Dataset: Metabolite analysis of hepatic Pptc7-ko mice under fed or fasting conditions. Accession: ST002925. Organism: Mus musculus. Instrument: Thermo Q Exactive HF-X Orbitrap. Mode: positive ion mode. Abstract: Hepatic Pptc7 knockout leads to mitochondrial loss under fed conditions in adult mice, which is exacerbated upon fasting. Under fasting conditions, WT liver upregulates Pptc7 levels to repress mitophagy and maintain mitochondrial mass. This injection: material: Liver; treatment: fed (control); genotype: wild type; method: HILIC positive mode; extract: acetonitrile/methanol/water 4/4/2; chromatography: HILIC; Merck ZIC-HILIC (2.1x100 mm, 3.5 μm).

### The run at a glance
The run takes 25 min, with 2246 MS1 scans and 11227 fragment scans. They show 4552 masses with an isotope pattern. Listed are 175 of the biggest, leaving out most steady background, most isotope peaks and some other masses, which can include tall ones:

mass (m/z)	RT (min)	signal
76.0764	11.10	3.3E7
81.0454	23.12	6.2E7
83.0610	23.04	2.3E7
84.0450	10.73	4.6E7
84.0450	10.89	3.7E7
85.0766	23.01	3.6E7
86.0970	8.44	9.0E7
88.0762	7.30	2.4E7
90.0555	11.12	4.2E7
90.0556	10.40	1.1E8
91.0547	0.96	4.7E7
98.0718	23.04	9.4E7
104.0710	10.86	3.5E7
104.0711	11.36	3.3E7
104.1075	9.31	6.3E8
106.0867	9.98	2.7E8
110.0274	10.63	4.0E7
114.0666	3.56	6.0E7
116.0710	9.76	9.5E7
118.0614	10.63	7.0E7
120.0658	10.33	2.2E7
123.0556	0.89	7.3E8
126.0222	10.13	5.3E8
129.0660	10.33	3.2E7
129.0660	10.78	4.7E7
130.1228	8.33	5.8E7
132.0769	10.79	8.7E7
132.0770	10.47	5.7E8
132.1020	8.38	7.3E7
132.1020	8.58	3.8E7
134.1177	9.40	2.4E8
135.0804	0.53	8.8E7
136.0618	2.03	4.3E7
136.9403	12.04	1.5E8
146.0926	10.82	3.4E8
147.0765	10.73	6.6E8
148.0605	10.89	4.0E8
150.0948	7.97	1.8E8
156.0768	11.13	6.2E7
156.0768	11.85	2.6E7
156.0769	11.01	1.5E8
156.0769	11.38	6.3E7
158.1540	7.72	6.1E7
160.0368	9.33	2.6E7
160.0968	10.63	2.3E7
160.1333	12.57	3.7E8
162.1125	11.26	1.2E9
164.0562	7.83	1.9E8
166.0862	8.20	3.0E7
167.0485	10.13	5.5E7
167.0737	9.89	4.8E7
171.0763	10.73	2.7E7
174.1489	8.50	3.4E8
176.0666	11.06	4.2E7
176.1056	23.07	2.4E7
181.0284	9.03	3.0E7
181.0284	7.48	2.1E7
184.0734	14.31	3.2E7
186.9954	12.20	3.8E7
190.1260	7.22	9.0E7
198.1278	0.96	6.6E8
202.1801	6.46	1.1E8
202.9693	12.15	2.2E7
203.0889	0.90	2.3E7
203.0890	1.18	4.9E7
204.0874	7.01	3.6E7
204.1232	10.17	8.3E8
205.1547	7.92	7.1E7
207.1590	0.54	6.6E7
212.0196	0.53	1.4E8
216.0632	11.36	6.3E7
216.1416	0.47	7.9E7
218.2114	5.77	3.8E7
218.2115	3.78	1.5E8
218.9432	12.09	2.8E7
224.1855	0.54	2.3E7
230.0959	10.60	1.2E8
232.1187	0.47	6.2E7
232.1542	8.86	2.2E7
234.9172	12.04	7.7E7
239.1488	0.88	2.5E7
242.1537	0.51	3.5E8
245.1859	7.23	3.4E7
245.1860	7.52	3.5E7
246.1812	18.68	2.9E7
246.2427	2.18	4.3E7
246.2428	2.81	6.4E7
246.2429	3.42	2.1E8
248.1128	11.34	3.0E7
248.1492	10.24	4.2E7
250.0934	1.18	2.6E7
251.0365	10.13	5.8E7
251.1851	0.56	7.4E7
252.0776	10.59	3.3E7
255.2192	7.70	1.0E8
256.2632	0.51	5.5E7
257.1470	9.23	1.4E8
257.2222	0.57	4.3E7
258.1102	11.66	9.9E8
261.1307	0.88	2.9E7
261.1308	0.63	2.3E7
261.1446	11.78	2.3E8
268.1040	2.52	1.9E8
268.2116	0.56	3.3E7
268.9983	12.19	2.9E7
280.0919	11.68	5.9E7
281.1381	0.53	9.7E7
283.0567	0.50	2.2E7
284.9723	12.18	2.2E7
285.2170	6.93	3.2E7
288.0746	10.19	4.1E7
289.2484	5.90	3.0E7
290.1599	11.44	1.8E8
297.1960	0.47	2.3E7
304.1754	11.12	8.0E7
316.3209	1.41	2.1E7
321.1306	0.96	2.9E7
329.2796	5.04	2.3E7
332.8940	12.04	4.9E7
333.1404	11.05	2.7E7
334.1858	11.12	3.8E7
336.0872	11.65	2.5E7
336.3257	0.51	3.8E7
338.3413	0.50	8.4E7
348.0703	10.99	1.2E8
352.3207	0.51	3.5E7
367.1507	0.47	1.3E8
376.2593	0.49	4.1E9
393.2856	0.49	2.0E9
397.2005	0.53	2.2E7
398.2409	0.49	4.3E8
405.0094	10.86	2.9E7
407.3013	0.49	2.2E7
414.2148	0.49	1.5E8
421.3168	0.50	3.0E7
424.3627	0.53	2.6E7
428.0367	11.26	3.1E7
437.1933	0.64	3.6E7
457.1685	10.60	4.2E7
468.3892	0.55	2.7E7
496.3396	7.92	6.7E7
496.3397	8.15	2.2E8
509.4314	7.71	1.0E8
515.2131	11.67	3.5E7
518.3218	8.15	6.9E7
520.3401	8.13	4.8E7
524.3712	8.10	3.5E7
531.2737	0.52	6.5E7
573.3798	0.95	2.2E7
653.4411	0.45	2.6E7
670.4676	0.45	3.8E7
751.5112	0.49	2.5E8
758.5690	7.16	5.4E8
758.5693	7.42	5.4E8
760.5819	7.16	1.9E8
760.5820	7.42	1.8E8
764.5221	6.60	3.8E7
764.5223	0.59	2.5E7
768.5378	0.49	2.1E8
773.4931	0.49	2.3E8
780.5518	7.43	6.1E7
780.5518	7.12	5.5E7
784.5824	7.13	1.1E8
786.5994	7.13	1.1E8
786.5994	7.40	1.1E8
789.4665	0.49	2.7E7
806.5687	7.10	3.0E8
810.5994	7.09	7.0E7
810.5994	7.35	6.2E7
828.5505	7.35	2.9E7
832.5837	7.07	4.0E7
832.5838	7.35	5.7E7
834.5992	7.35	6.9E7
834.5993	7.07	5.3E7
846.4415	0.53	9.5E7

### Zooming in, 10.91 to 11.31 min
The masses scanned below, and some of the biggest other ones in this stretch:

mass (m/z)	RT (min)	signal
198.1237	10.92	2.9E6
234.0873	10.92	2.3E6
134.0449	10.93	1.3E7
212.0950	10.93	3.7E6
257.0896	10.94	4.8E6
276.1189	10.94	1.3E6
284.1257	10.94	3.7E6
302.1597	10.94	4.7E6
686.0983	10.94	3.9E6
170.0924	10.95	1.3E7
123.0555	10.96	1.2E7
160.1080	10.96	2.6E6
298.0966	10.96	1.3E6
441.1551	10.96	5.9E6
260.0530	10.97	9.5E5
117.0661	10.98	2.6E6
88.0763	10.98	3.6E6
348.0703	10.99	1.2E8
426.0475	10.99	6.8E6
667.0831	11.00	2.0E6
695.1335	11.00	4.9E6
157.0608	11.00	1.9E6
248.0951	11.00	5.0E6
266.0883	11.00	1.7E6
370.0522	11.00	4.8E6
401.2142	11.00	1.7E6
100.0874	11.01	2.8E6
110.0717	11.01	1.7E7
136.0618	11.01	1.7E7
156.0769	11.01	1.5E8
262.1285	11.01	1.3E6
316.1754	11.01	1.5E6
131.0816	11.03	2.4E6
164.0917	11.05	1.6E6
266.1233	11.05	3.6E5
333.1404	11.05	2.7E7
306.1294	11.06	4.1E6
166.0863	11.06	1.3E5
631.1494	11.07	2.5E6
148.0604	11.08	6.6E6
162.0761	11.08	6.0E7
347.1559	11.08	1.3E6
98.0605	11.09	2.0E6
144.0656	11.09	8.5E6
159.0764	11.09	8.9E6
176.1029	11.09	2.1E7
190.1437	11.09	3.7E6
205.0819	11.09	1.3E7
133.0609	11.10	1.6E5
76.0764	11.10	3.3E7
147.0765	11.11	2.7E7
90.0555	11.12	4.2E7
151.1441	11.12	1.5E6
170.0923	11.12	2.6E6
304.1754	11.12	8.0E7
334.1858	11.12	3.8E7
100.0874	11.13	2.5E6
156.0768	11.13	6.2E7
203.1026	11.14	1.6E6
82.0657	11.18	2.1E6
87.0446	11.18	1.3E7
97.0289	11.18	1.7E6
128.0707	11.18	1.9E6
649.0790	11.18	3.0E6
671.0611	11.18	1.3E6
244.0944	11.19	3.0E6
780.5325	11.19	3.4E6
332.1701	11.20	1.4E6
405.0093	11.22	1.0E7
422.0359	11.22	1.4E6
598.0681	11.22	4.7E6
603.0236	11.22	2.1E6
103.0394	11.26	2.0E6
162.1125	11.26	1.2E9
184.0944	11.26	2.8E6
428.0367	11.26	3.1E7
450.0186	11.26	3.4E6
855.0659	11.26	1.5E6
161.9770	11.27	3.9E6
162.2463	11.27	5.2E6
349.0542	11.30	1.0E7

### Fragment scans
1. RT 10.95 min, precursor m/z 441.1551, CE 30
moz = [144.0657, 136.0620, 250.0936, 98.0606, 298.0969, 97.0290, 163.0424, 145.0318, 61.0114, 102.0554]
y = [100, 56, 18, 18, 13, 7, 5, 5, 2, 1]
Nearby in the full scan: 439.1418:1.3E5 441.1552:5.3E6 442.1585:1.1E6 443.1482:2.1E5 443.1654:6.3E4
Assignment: Tentatively CC(=O)NC(CC[S+](C)CC1OC(n2cnc3c(N)ncnc32)C(O)C1O)C(=O)O (C17H25N6O6S, [M]+). Likely class: 5'-deoxyribonucleosides.
Ranked candidates for C17H25N6O6S [M]+: CC(=O)NC(CC[S+](C)CC1OC(n2cnc3c(N)ncnc32)C(O)C1O)C(=O)O, p=0.68 | C[S+](CCCC(=O)NCC(=O)O)CC1OC(n2cnc3c(N)ncnc32)C(O)C1O (in silico), p=0.03 | something else, p=0.29
Peaks: m/z 97.0290 C5H5O2+ | m/z 98.0606 C5H8NO+ | m/z 136.0620 C5H6N5+ | m/z 144.0657 C6H10NO3+ | m/z 145.0318 C6H9O2S+ | m/z 163.0424 C6H11O3S+ | m/z 250.0936 C10H12N5O3+ | m/z 298.0969 C11H16N5O3S+

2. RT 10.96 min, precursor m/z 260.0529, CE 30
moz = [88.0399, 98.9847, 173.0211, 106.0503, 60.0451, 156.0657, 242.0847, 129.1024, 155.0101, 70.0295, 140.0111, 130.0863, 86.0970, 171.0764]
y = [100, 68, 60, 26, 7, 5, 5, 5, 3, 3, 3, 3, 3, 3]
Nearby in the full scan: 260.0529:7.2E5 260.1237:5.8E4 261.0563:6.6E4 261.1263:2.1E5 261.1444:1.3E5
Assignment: [M+H]+ of C6H14NO8P, probably glycero-3-phosphoserine, NC(COP(=O)(O)OCC(O)CO)C(=O)O. Likely class: Glycerophospholipids.
Ranked candidates for C6H14NO8P [M+H]+: glycero-3-phosphoserine, NC(COP(=O)(O)OCC(O)CO)C(=O)O, p=0.74 | NC(COP(=O)(O)OC(CO)CO)C(=O)O, p=0.05 | something else, p=0.21
Peaks: m/z 60.0451 C2H6NO+ | m/z 88.0399 C3H6NO2+ | m/z 98.9847 H4O4P+ | m/z 106.0503 C3H8NO3+ | m/z 173.0211 C3H10O6P+ (C3H5NO2 lost)

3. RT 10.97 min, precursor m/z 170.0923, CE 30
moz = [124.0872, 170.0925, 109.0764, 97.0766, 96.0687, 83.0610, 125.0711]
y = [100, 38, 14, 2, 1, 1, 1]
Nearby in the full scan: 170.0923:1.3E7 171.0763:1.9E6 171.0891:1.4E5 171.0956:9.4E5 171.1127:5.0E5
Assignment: Tentatively 1-Methyl-L-histidine, Cn1cnc(CC(N)C(=O)O)c1 (C7H11N3O2, [M+H]+). Likely class: Carboxylic acids and derivatives.
Ranked candidates for C7H11N3O2 [M+H]+: 1-Methyl-L-histidine, Cn1cnc(CC(N)C(=O)O)c1, p=0.60 | 3-methylhistidine, Cn1cncc1CC(N)C(=O)O, p=0.04 | something else, p=0.36
Peaks: m/z 109.0764 C6H9N2+ (CH3NO2 lost) | m/z 124.0872 C6H10N3+ (CH2O2 lost) | m/z 170.0925 C7H12N3O2+ precursor

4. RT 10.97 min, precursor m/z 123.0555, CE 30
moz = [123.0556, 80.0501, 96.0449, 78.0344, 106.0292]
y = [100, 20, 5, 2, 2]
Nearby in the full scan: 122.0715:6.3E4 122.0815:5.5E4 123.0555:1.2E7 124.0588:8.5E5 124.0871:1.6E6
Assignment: Tentatively Nicotinamide, NC(=O)c1cccnc1 (C6H6N2O, [M+H]+). Likely class: Pyridines and derivatives.
Ranked candidates for C6H6N2O [M+H]+: Nicotinamide, NC(=O)c1cccnc1, p=0.65 | something else, p=0.35
Peaks: m/z 78.0344 C5H4N+ (CH3NO lost) | m/z 80.0501 C5H6N+ (HNCO lost) | m/z 96.0449 C5H6NO+ (HCN lost) | m/z 106.0292 C6H4NO+ (NH3 lost) | m/z 123.0556 C6H7N2O+ precursor

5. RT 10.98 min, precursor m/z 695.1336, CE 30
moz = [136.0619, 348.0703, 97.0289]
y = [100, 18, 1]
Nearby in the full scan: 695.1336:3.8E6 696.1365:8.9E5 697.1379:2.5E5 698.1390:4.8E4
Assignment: Ion formula C20H29N10O14P2+; adduct and structure open. Likely class: Purine nucleotides.
Peaks: m/z 136.0619 C5H6N5+

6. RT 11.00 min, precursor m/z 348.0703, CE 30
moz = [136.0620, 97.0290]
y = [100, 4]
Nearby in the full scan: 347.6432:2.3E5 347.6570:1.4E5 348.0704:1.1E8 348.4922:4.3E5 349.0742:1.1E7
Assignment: Tentatively adenosine 5'-monophosphate, Nc1ncnc2c1ncn2C1OC(COP(=O)(O)O)C(O)C1O or a related isomer (C10H14N5O7P, [M+H]+). This scan alone may not settle the call.
Ranked candidates for C10H14N5O7P [M+H]+: adenosine 5'-monophosphate, Nc1ncnc2c1ncn2C1OC(COP(=O)(O)O)C(O)C1O, p=0.40 | 2'-Adenylic acid, Nc1ncnc2c1ncn2C1OC(CO)C(O)C1OP(=O)(O)O, p=0.06 | 3'-AMP, Nc1ncnc2c1ncn2C1OC(CO)C(OP(=O)(O)O)C1O, p=0.05 | Alpha-adenosine monophosphate, Nc1ncnc2ncn(C3OC(COP(=O)(O)O)C(O)C3O)c12, p=0.03 | something else, p=0.46
Peaks: m/z 97.0290 C5H5O2+ | m/z 136.0620 C5H6N5+

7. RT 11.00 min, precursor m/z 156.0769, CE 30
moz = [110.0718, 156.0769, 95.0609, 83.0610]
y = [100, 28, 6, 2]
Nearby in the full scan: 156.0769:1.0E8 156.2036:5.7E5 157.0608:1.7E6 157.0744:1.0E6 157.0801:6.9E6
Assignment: Tentatively histidine, NC(Cc1c[nH]cn1)C(=O)O or a related isomer (C6H9N3O2, [M+H]+). Likely class: Carboxylic acids and derivatives.
Ranked candidates for C6H9N3O2 [M+H]+: histidine, NC(Cc1c[nH]cn1)C(=O)O, p=0.47 | something else, p=0.53
Peaks: m/z 95.0609 C5H7N2+ (CH3NO2 lost) | m/z 110.0718 C5H8N3+ (CH2O2 lost) | m/z 156.0769 C6H10N3O2+ precursor

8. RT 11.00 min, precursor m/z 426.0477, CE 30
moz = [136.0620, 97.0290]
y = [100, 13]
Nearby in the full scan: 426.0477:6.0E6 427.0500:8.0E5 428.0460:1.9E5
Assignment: Likely formula C11H16N5O9PS ([M+H]+, ion C11H17N5O9PS+).
Ranked candidates for C11H16N5O9PS [M+H]+: CS(=O)(=O)OP(=O)(O)OCC1OC(n2cnc3c(N)ncnc32)C(O)C1O (in silico), p=0.19 | Nc1ncnc2c1ncn2C1OC(COP(=O)(O)CS(=O)(=O)O)C(O)C1O, p=0.04 | something else, p=0.77
Peaks: m/z 97.0290 C5H5O2+ | m/z 136.0620 C5H6N5+

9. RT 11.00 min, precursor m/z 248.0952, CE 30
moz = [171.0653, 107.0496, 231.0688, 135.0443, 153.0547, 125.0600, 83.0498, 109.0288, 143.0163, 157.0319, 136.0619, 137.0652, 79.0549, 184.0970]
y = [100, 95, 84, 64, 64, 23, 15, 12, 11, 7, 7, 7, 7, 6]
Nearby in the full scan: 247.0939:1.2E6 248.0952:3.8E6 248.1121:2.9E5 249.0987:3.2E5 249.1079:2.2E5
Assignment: Ion formula C10H18NO4S+; adduct and structure open.
Peaks: m/z 79.0549 C6H7+ | m/z 83.0498 C5H7O+ | m/z 107.0496 C7H7O+ | m/z 109.0288 C6H5O2+ | m/z 125.0600 C7H9O2+ | m/z 135.0443 C8H7O2+ | m/z 143.0163 C6H7O2S+ | m/z 153.0547 C8H9O3+ | m/z 157.0319 C7H9O2S+ (C3H9NO2 lost) | m/z 171.0653 C8H11O4+ (C2H7NS lost) | m/z 184.0970 C9H14NO3+ (CH4OS lost) | m/z 231.0688 C10H15O4S+ (NH3 lost)

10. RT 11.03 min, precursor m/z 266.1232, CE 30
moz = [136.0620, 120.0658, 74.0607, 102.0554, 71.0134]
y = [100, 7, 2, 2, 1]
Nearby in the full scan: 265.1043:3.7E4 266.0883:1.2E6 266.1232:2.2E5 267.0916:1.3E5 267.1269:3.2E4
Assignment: Ion formula C10H20NO7+; adduct and structure open. This scan alone may not settle the call. Some main peaks are unassigned, so the spectrum may be mixed. The spectrum may be mixed.

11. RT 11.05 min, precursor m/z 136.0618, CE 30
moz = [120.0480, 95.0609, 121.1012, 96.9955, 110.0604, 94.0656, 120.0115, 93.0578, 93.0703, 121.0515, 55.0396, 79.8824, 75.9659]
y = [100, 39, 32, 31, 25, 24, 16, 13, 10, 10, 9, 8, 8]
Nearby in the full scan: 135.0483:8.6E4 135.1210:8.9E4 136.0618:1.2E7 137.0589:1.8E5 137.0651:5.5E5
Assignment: Ion formula C5H6N5+; adduct and structure open. This scan alone may not settle the call. Some main peaks are unassigned, so the spectrum may be mixed.

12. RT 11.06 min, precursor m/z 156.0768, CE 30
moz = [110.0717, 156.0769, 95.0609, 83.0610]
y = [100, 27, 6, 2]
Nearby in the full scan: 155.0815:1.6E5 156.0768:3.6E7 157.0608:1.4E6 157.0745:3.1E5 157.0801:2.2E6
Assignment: Tentatively histidine, NC(Cc1c[nH]cn1)C(=O)O or a related isomer (C6H9N3O2, [M+H]+). Likely class: Carboxylic acids and derivatives.
Ranked candidates for C6H9N3O2 [M+H]+: histidine, NC(Cc1c[nH]cn1)C(=O)O, p=0.47 | something else, p=0.53
Peaks: m/z 95.0609 C5H7N2+ (CH3NO2 lost) | m/z 110.0717 C5H8N3+ (CH2O2 lost) | m/z 156.0769 C6H10N3O2+ precursor

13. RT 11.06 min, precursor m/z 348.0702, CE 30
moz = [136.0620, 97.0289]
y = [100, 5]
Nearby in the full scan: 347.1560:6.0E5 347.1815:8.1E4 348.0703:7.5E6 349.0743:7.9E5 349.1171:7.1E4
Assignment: Tentatively adenosine 5'-monophosphate, Nc1ncnc2c1ncn2C1OC(COP(=O)(O)O)C(O)C1O or a related isomer (C10H14N5O7P, [M+H]+). This scan alone may not settle the call.
Ranked candidates for C10H14N5O7P [M+H]+: adenosine 5'-monophosphate, Nc1ncnc2c1ncn2C1OC(COP(=O)(O)O)C(O)C1O, p=0.40 | 2'-Adenylic acid, Nc1ncnc2c1ncn2C1OC(CO)C(O)C1OP(=O)(O)O, p=0.05 | 3'-AMP, Nc1ncnc2c1ncn2C1OC(CO)C(OP(=O)(O)O)C1O, p=0.04 | Alpha-adenosine monophosphate, Nc1ncnc2ncn(C3OC(COP(=O)(O)O)C(O)C3O)c12, p=0.03 | something else, p=0.48
Peaks: m/z 97.0289 C5H5O2+ | m/z 136.0620 C5H6N5+

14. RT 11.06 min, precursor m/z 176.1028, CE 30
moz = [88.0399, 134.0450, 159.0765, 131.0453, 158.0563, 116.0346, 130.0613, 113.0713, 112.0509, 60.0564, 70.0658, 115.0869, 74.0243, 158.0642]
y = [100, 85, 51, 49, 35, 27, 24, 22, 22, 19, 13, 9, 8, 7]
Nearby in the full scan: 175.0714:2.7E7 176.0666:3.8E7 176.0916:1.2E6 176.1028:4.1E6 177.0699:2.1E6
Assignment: [M+H]+ of C6H13N3O3, probably Citrulline, NC(=O)NCCCC(N)C(=O)O. Likely class: Carboxylic acids and derivatives. This scan alone may not settle the call. The spectrum may be mixed.
Ranked candidates for C6H13N3O3 [M+H]+: Citrulline, NC(=O)NCCCC(N)C(=O)O, p=0.88 | something else, p=0.12
Peaks: m/z 70.0658 C4H8N+ | m/z 74.0243 C2H4NO2+ | m/z 88.0399 C3H6NO2+ (C3H8N2O lost) | m/z 112.0509 C4H6N3O+ | m/z 113.0713 C5H9N2O+ (CH5NO2 lost) | m/z 115.0869 C5H11N2O+ (CH3NO2 lost) | m/z 116.0346 C4H6NO3+ (C2H8N2 lost) | m/z 130.0613 C4H8N3O2+ (C2H6O lost) | m/z 131.0453 C4H7N2O3+ (C2H7N lost) | m/z 159.0765 C6H11N2O3+ (NH3 lost)

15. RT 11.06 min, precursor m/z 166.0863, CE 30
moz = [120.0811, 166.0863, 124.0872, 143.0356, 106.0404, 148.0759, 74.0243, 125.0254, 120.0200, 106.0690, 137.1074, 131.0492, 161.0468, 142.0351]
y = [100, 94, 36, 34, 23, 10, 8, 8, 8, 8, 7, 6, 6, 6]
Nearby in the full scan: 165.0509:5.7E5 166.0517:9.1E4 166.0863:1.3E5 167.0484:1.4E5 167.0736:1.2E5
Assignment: Tentatively Phenylalanine, NC(Cc1ccccc1)C(=O)O or a related isomer (C9H11NO2, [M+H]+). The spectrum may be mixed.
Ranked candidates for C9H11NO2 [M+H]+: Phenylalanine, NC(Cc1ccccc1)C(=O)O, p=0.44 | something else, p=0.56
Peaks: m/z 74.0243 C2H4NO2+ (C7H8 lost) | m/z 120.0811 C8H10N+ (CH2O2 lost) | m/z 131.0492 C9H7O+ (H2O + NH3 lost) | m/z 148.0759 C9H10NO+ (H2O lost) | m/z 166.0863 C9H12NO2+ precursor

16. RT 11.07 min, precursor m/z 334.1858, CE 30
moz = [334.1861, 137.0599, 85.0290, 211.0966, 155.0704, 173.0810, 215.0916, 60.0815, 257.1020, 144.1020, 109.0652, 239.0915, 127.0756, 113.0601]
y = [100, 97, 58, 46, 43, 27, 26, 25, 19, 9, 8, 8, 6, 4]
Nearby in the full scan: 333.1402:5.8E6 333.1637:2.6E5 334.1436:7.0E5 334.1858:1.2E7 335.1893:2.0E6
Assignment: Likely the lipid CAR 8:1;O3 (C15H27NO7, [M+H]+).
Peaks: m/z 60.0815 C3H10N+ | m/z 85.0290 C4H5O2+ | m/z 109.0652 C7H9O+ | m/z 127.0756 C7H11O2+ | m/z 137.0599 C8H9O2+ | m/z 144.1020 C7H14NO2+ | m/z 155.0704 C8H11O3+ | m/z 173.0810 C8H13O4+ | m/z 215.0916 C10H15O5+ | m/z 239.0915 C12H15O5+ | m/z 257.1020 C12H17O6+ | m/z 334.1861 C15H28NO7+ precursor

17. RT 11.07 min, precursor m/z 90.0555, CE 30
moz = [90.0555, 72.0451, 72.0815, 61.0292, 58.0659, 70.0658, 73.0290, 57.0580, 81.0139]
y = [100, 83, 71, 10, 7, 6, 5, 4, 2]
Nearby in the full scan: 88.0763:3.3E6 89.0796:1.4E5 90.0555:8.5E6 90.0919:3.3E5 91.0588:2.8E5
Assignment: Likely formula C3H7NO2 ([M+H]+, ion C3H8NO2+).
Ranked candidates for C3H7NO2 [M+H]+: Alanine, CC(N)C(=O)O, p=0.18 | 1-amino-1-hydroxypropan-2-one, CC(=O)C(N)O, p=0.06 | Lactamide, CC(O)C(N)=O, p=0.03 | something else, p=0.73
Peaks: m/z 61.0292 C2H5O2+ (CH3N lost) | m/z 72.0451 C3H6NO+ (H2O lost) | m/z 73.0290 C3H5O2+ (NH3 lost) | m/z 90.0555 C3H8NO2+ precursor

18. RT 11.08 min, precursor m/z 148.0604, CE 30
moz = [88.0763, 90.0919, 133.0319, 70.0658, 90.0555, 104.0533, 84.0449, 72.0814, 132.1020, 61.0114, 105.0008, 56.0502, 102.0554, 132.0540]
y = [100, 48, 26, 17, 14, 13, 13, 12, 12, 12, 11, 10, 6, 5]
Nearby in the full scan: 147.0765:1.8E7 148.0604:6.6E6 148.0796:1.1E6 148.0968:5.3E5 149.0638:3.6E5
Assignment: Likely formula C5H9NO4 ([M+H]+, ion C5H10NO4+). Likely class: Carboxylic acids and derivatives.
Ranked candidates for C5H9NO4 [M+H]+: glutamic acid, NC(CCC(=O)O)C(=O)O, p=0.42 | 4,5-dihydroxypyrrolidine-2-carboxylic acid, O=C(O)C1CC(O)C(O)N1, p=0.06 | O=C(O)C1NCC(O)C1O, p=0.04 | 4,4-dihydroxypyrrolidine-2-carboxylic acid, O=C(O)C1CC(O)(O)CN1, p=0.03 | something else, p=0.45
Peaks: m/z 56.0502 C3H6N+ (C2H4O4 lost) | m/z 70.0658 C4H8N+ (CH2O4 lost) | m/z 84.0449 C4H6NO+ (CH2O2 + H2O lost) | m/z 90.0555 C3H8NO2+ (C2H2O2 lost) | m/z 102.0554 C4H8NO2+ (CH2O2 lost)

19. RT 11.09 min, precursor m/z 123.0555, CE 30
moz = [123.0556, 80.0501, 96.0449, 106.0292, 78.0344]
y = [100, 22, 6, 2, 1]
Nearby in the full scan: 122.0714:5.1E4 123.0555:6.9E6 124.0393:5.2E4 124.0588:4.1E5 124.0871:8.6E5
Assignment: Tentatively Nicotinamide, NC(=O)c1cccnc1 (C6H6N2O, [M+H]+). Likely class: Pyridines and derivatives.
Ranked candidates for C6H6N2O [M+H]+: Nicotinamide, NC(=O)c1cccnc1, p=0.65 | something else, p=0.35
Peaks: m/z 78.0344 C5H4N+ (CH3NO lost) | m/z 80.0501 C5H6N+ (HNCO lost) | m/z 96.0449 C5H6NO+ (HCN lost) | m/z 106.0292 C6H4NO+ (NH3 lost) | m/z 123.0556 C6H7N2O+ precursor

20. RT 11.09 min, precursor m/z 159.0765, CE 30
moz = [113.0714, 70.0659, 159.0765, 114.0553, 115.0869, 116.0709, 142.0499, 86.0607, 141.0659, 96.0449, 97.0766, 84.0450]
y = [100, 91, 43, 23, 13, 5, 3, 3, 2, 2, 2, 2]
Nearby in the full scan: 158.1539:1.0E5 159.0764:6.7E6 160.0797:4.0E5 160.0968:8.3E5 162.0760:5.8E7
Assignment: Likely formula C6H10N2O3 ([M+H]+, ion C6H11N2O3+). Likely class: Carboxylic acids and derivatives.
Ranked candidates for C6H10N2O3 [M+H]+: NC(CCCN=C=O)C(=O)O (in silico), p=0.09 | 2-oxo-1,3-diazepane-4-carboxylic acid, O=C1NCCCC(C(=O)O)N1, p=0.07 | something else, p=0.84
Peaks: m/z 70.0659 C4H8N+ (C2H3NO3 lost) | m/z 113.0714 C5H9N2O+ (CH2O2 lost) | m/z 114.0553 C5H8NO2+ (CH3NO lost) | m/z 115.0869 C5H11N2O+ (CO2 lost) | m/z 116.0709 C5H10NO2+ (HNCO lost) | m/z 159.0765 C6H11N2O3+ precursor

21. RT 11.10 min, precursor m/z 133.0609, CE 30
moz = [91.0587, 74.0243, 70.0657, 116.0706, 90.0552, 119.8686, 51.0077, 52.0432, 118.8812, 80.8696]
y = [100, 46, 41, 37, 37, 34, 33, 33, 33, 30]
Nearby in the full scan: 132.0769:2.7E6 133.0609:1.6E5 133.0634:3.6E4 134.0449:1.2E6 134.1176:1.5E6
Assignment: Best ion formula, uncertain: C4H9N2O3+. The spectrum may be mixed.

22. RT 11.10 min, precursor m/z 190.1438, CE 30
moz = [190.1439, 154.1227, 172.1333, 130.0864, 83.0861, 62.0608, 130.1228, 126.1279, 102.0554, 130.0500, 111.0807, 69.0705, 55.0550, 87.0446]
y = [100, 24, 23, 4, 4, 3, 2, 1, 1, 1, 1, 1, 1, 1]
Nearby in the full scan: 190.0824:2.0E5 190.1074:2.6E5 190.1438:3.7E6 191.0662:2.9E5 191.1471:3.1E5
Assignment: Likely formula C9H19NO3 ([M+H]+, ion C9H20NO3+).
Ranked candidates for C9H19NO3 [M+H]+: 7-(2-hydroxyethylamino)heptanoic acid, O=C(O)CCCCCCNCCO, p=0.14 | 6-(3-hydroxypropylamino)hexanoic acid, O=C(O)CCCCCNCCCO, p=0.12 | something else, p=0.74
Peaks: m/z 62.0608 C2H8NO+ | m/z 83.0861 C6H11+ | m/z 102.0554 C4H8NO2+ (C5H12O lost) | m/z 126.1279 C8H16N+ (CH2O2 + H2O lost) | m/z 130.0864 C6H12NO2+ (C3H8O lost) | m/z 130.1228 C7H16NO+ (C2H4O2 lost) | m/z 154.1227 C9H16NO+ (2 H2O lost) | m/z 172.1333 C9H18NO2+ (H2O lost) | m/z 190.1439 C9H20NO3+ precursor

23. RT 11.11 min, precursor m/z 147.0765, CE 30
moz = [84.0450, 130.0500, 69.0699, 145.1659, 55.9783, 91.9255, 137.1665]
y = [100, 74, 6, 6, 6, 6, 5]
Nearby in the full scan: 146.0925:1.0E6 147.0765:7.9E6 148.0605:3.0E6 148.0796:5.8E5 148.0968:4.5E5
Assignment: [M+H]+ of C5H10N2O3, probably Glutamine, NC(=O)CCC(N)C(=O)O.
Ranked candidates for C5H10N2O3 [M+H]+: Glutamine, NC(=O)CCC(N)C(=O)O, p=0.88 | something else, p=0.12
Peaks: m/z 84.0450 C4H6NO+ (CH5NO2 lost) | m/z 130.0500 C5H8NO3+ (NH3 lost)

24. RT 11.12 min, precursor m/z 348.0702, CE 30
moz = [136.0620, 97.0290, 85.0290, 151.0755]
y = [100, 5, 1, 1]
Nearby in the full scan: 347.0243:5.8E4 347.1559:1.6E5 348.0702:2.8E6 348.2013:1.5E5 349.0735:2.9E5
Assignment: [M+H]+ of C10H14N5O7P, probably adenosine 5'-monophosphate, Nc1ncnc2c1ncn2C1OC(COP(=O)(O)O)C(O)C1O. Likely class: Purine nucleotides.
Ranked candidates for C10H14N5O7P [M+H]+: adenosine 5'-monophosphate, Nc1ncnc2c1ncn2C1OC(COP(=O)(O)O)C(O)C1O, p=0.79 | 2'-Adenylic acid, Nc1ncnc2c1ncn2C1OC(CO)C(O)C1OP(=O)(O)O, p=0.05 | 3'-AMP, Nc1ncnc2c1ncn2C1OC(CO)C(OP(=O)(O)O)C1O, p=0.04 | 7-(5-O-phosphono-ribofuranosyl)-7H-purin-2-amine, N=c1nc2ncn(C3OC(COP(=O)(O)O)C(O)C3O)c2c[nH]1, p=0.03 | something else, p=0.09
Peaks: m/z 97.0290 C5H5O2+ | m/z 136.0620 C5H6N5+ protonated adenine

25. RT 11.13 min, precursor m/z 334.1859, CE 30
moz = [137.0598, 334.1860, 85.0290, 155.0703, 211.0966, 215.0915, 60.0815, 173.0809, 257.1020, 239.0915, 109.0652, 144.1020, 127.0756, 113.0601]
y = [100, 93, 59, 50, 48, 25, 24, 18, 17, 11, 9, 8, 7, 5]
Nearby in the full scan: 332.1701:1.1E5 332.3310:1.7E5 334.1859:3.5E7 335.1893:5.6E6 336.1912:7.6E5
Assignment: Ion formula C15H28NO7+; adduct and structure open. Likely class: Fatty Acyls.
Peaks: m/z 60.0815 C3H10N+ | m/z 85.0290 C4H5O2+ | m/z 109.0652 C7H9O+ | m/z 113.0601 C6H9O2+ | m/z 127.0756 C7H11O2+ | m/z 137.0598 C8H9O2+ | m/z 144.1020 C7H14NO2+ | m/z 155.0703 C8H11O3+ | m/z 173.0809 C8H13O4+ | m/z 215.0915 C10H15O5+ | m/z 239.0915 C12H15O5+ | m/z 257.1020 C12H17O6+ | m/z 334.1860 C15H28NO7+ precursor

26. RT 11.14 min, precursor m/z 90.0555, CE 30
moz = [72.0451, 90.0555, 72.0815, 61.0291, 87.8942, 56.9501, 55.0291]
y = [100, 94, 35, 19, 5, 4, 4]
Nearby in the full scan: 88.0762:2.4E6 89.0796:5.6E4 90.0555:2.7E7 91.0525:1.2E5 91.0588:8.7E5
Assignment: Likely formula C3H7NO2 ([M+H]+, ion C3H8NO2+).
Ranked candidates for C3H7NO2 [M+H]+: Alanine, CC(N)C(=O)O, p=0.18 | 1-amino-1-hydroxypropan-2-one, CC(=O)C(N)O, p=0.06 | Lactamide, CC(O)C(N)=O, p=0.03 | something else, p=0.73
Peaks: m/z 61.0291 C2H5O2+ (CH3N lost) | m/z 72.0451 C3H6NO+ (H2O lost) | m/z 90.0555 C3H8NO2+ precursor

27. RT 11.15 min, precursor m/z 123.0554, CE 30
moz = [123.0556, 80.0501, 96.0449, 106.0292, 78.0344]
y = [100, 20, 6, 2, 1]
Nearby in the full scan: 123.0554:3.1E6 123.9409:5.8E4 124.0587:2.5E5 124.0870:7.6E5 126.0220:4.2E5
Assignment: Tentatively Nicotinamide, NC(=O)c1cccnc1 (C6H6N2O, [M+H]+). Likely class: Pyridines and derivatives.
Ranked candidates for C6H6N2O [M+H]+: Nicotinamide, NC(=O)c1cccnc1, p=0.65 | something else, p=0.35
Peaks: m/z 78.0344 C5H4N+ (CH3NO lost) | m/z 80.0501 C5H6N+ (HNCO lost) | m/z 96.0449 C5H6NO+ (HCN lost) | m/z 106.0292 C6H4NO+ (NH3 lost) | m/z 123.0556 C6H7N2O+ precursor

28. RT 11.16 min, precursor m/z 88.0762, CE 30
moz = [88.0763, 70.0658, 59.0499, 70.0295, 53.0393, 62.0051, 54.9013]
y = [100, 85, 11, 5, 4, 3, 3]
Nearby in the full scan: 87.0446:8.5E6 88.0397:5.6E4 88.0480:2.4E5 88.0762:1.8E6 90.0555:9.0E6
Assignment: Likely formula C4H9NO ([M+H]+, ion C4H10NO+).
Ranked candidates for C4H9NO [M+H]+: 3-aminobut-3-en-2-ol, C=C(N)C(C)O, p=0.12 | 1-aminobut-3-en-1-ol, C=CCC(N)O, p=0.04 | 2-methylazetidin-2-ol, CC1(O)CCN1, p=0.04 | something else, p=0.80
Peaks: m/z 53.0393 C4H5+ (H2O + NH3 lost) | m/z 59.0499 C3H7O+ (CH3N lost) | m/z 70.0658 C4H8N+ (H2O lost) | m/z 88.0763 C4H10NO+ precursor

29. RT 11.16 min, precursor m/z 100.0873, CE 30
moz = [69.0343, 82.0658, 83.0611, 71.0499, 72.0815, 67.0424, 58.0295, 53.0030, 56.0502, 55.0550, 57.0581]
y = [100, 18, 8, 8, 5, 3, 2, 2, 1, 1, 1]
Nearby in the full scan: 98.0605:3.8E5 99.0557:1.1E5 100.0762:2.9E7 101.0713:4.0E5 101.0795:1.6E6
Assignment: Best ion formula, uncertain: C4H10N3+. This ion alone may not settle the call. Some main peaks are unassigned, so the spectrum may be mixed. The spectrum may be mixed.

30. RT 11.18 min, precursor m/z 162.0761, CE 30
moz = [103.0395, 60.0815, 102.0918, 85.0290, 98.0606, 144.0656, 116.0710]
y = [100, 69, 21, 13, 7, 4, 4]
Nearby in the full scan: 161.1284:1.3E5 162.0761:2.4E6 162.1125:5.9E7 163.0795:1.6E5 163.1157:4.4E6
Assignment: Ion formula C6H12NO4+; adduct and structure open.
Ranked candidates for C6H11NO4 [M+H]+: 3-aminoadipic acid, NC(CCC(=O)O)CC(=O)O, p=0.05 | Aminoadipate, NC(CCCC(=O)O)C(=O)O, p=0.04 | 6-amino-4-hydroxy-6-oxohexanoic acid, NC(=O)CC(O)CCC(=O)O, p=0.04 | something else, p=0.87
Peaks: m/z 60.0815 C3H10N+ | m/z 85.0290 C4H5O2+ (C2H7NO2 lost) | m/z 98.0606 C5H8NO+ (CH2O2 + H2O lost) | m/z 103.0395 C4H7O3+ (C2H5NO lost)

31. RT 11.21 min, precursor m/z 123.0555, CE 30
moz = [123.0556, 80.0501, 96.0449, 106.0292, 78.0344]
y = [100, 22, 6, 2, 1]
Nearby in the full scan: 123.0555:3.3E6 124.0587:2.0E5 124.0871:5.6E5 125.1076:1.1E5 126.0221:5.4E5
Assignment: Tentatively Nicotinamide, NC(=O)c1cccnc1 (C6H6N2O, [M+H]+). Likely class: Pyridines and derivatives.
Ranked candidates for C6H6N2O [M+H]+: Nicotinamide, NC(=O)c1cccnc1, p=0.65 | something else, p=0.35
Peaks: m/z 78.0344 C5H4N+ (CH3NO lost) | m/z 80.0501 C5H6N+ (HNCO lost) | m/z 96.0449 C5H6NO+ (HCN lost) | m/z 106.0292 C6H4NO+ (NH3 lost) | m/z 123.0556 C6H7N2O+ precursor

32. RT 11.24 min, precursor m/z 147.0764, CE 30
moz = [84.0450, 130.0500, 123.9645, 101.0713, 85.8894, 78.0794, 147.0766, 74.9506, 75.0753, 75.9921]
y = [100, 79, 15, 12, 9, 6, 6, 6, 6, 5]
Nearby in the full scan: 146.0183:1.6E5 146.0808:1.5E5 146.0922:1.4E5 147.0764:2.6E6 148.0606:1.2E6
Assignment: [M+H]+ of C5H10N2O3, probably Glutamine, NC(=O)CCC(N)C(=O)O. Likely class: Carboxylic acids and derivatives.
Ranked candidates for C5H10N2O3 [M+H]+: Glutamine, NC(=O)CCC(N)C(=O)O, p=0.90 | something else, p=0.10
Peaks: m/z 84.0450 C4H6NO+ (CH5NO2 lost) | m/z 101.0713 C4H9N2O+ (CH2O2 lost) | m/z 130.0500 C5H8NO3+ (NH3 lost) | m/z 147.0766 C5H11N2O3+ precursor

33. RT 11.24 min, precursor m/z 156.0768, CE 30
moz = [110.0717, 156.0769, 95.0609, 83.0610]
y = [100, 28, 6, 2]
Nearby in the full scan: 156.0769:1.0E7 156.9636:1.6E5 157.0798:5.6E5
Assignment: Tentatively histidine, NC(Cc1c[nH]cn1)C(=O)O or a related isomer (C6H9N3O2, [M+H]+). Likely class: Carboxylic acids and derivatives.
Ranked candidates for C6H9N3O2 [M+H]+: histidine, NC(Cc1c[nH]cn1)C(=O)O, p=0.47 | something else, p=0.53
Peaks: m/z 95.0609 C5H7N2+ (CH3NO2 lost) | m/z 110.0717 C5H8N3+ (CH2O2 lost) | m/z 156.0769 C6H10N3O2+ precursor

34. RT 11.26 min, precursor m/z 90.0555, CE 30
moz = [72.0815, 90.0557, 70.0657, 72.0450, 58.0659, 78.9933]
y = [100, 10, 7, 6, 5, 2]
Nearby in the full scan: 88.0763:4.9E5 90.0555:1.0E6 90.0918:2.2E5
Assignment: Low-mass fragments fit 72.0450 C3H6NO+.

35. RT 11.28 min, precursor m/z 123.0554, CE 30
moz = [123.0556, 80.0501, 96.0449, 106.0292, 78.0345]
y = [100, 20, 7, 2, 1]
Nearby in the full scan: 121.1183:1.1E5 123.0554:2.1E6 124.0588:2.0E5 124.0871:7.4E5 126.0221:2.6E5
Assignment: Tentatively Nicotinamide, NC(=O)c1cccnc1 (C6H6N2O, [M+H]+). Likely class: Pyridines and derivatives.
Ranked candidates for C6H6N2O [M+H]+: Nicotinamide, NC(=O)c1cccnc1, p=0.65 | something else, p=0.35
Peaks: m/z 78.0345 C5H4N+ (CH3NO lost) | m/z 80.0501 C5H6N+ (HNCO lost) | m/z 96.0449 C5H6NO+ (HCN lost) | m/z 106.0292 C6H4NO+ (NH3 lost) | m/z 123.0556 C6H7N2O+ precursor

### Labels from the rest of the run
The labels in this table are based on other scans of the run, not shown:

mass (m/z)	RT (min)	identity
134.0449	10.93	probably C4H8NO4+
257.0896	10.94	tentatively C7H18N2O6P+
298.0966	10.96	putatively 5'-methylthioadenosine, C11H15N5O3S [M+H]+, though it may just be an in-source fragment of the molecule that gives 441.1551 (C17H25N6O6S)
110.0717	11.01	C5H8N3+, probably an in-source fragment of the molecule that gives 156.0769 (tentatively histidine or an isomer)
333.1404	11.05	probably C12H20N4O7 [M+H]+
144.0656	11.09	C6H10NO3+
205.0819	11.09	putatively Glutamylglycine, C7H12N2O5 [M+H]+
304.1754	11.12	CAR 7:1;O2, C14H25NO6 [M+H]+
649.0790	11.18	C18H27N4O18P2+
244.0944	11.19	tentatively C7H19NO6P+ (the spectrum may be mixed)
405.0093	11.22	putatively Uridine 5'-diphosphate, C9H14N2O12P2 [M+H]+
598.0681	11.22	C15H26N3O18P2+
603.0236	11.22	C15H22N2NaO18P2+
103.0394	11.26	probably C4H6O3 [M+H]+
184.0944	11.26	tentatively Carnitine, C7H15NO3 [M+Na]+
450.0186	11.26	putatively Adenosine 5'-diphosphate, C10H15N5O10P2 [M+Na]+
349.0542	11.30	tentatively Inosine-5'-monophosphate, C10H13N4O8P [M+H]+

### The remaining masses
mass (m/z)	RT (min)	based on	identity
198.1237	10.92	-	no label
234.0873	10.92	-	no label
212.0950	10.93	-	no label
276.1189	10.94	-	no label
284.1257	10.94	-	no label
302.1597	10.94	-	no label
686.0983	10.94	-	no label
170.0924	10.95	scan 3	tentatively 1-Methyl-L-histidine, C7H11N3O2 [M+H]+
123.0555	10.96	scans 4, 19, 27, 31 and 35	tentatively Nicotinamide, C6H6N2O [M+H]+
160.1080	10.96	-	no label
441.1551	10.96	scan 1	tentatively CC(=O)NC(CC[S+](C)CC1OC(n2cnc3c(N)ncnc32)C(O)C1O)C(=O)O, C17H25N6O6S [M]+
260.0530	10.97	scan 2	likely glycero-3-phosphoserine, C6H14NO8P [M+H]+
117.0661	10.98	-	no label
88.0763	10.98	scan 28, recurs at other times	probably C4H9NO [M+H]+ (perhaps background, or a peak's tail)
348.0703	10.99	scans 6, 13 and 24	likely adenosine 5'-monophosphate, C10H14N5O7P [M+H]+
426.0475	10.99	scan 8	probably C11H16N5O9PS [M+H]+
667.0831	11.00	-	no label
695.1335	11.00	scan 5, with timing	probably [2M+H]+ of the molecule that gives 348.0703 (likely adenosine 5'-monophosphate)
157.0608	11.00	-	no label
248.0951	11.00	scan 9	C10H18NO4S+
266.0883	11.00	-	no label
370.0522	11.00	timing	probably [M+Na]+ of the molecule that gives 348.0703 (likely adenosine 5'-monophosphate)
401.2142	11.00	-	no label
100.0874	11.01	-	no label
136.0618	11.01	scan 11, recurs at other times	probably C5H6N5+ (the spectrum may be mixed) (perhaps background, or a peak's tail)
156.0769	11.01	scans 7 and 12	tentatively histidine or an isomer, C6H9N3O2 [M+H]+
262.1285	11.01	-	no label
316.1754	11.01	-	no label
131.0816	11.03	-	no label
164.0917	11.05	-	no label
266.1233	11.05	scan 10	probably C10H20NO7+ (the spectrum may be mixed)
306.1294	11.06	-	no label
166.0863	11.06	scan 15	tentatively Phenylalanine or an isomer, C9H11NO2 [M+H]+ (the spectrum may be mixed)
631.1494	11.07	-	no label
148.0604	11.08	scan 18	probably C5H9NO4 [M+H]+
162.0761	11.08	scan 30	C6H12NO4+
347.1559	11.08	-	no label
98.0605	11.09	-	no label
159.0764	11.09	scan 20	probably C6H10N2O3 [M+H]+
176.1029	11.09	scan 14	likely Citrulline, C6H13N3O3 [M+H]+ (the spectrum may be mixed)
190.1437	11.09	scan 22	probably C9H19NO3 [M+H]+
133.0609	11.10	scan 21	tentatively C4H9N2O3+ (the spectrum may be mixed)
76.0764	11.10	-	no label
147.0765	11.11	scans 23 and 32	likely Glutamine, C5H10N2O3 [M+H]+
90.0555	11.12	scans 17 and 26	probably C3H7NO2 [M+H]+
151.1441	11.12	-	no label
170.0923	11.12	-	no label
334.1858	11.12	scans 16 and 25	likely CAR 8:1;O3, C15H27NO7 [M+H]+
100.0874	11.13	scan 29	tentatively C4H10N3+ (the spectrum may be mixed)
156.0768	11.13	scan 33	tentatively histidine or an isomer, C6H9N3O2 [M+H]+
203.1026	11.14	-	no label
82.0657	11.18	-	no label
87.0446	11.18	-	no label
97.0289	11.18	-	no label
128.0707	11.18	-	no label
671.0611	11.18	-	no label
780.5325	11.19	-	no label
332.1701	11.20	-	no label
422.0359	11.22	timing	probably [M+NH4]+ of the molecule that gives 405.0093 (putatively Uridine 5'-diphosphate)
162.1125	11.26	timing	probably [M+H]+ of the molecule that gives 184.0944 (tentatively Carnitine)
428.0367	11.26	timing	probably [M+H]+ of the molecule that gives 450.0186 (putatively Adenosine 5'-diphosphate)
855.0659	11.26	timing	probably [2M+H]+ of the molecule that gives 450.0186 (putatively Adenosine 5'-diphosphate)
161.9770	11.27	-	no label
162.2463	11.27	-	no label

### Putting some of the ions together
- At 10.99 min, 3 masses probably come from one molecule, likely adenosine 5'-monophosphate (C10H14N5O7P): 348.0703 [M+H]+, 370.0522 [M+Na]+ and 695.1335 [2M+H]+.
- At 11.01 min, 2 masses probably come from one molecule, tentatively histidine or an isomer (C6H9N3O2): 156.0769 [M+H]+ and 110.0717 fragment.
- At 11.22 min, 2 masses probably come from one molecule, putatively Uridine 5'-diphosphate (C9H14N2O12P2): 405.0093 [M+H]+ and 422.0359 [M+NH4]+.
- At 11.26 min, 3 masses probably come from one molecule, putatively Adenosine 5'-diphosphate (C10H15N5O10P2): 450.0186 [M+Na]+, 428.0367 [M+H]+ and 855.0659 [2M+H]+.
- At 11.26 min, 2 masses probably come from one molecule, tentatively Carnitine (C7H15NO3): 184.0944 [M+Na]+ and 162.1125 [M+H]+.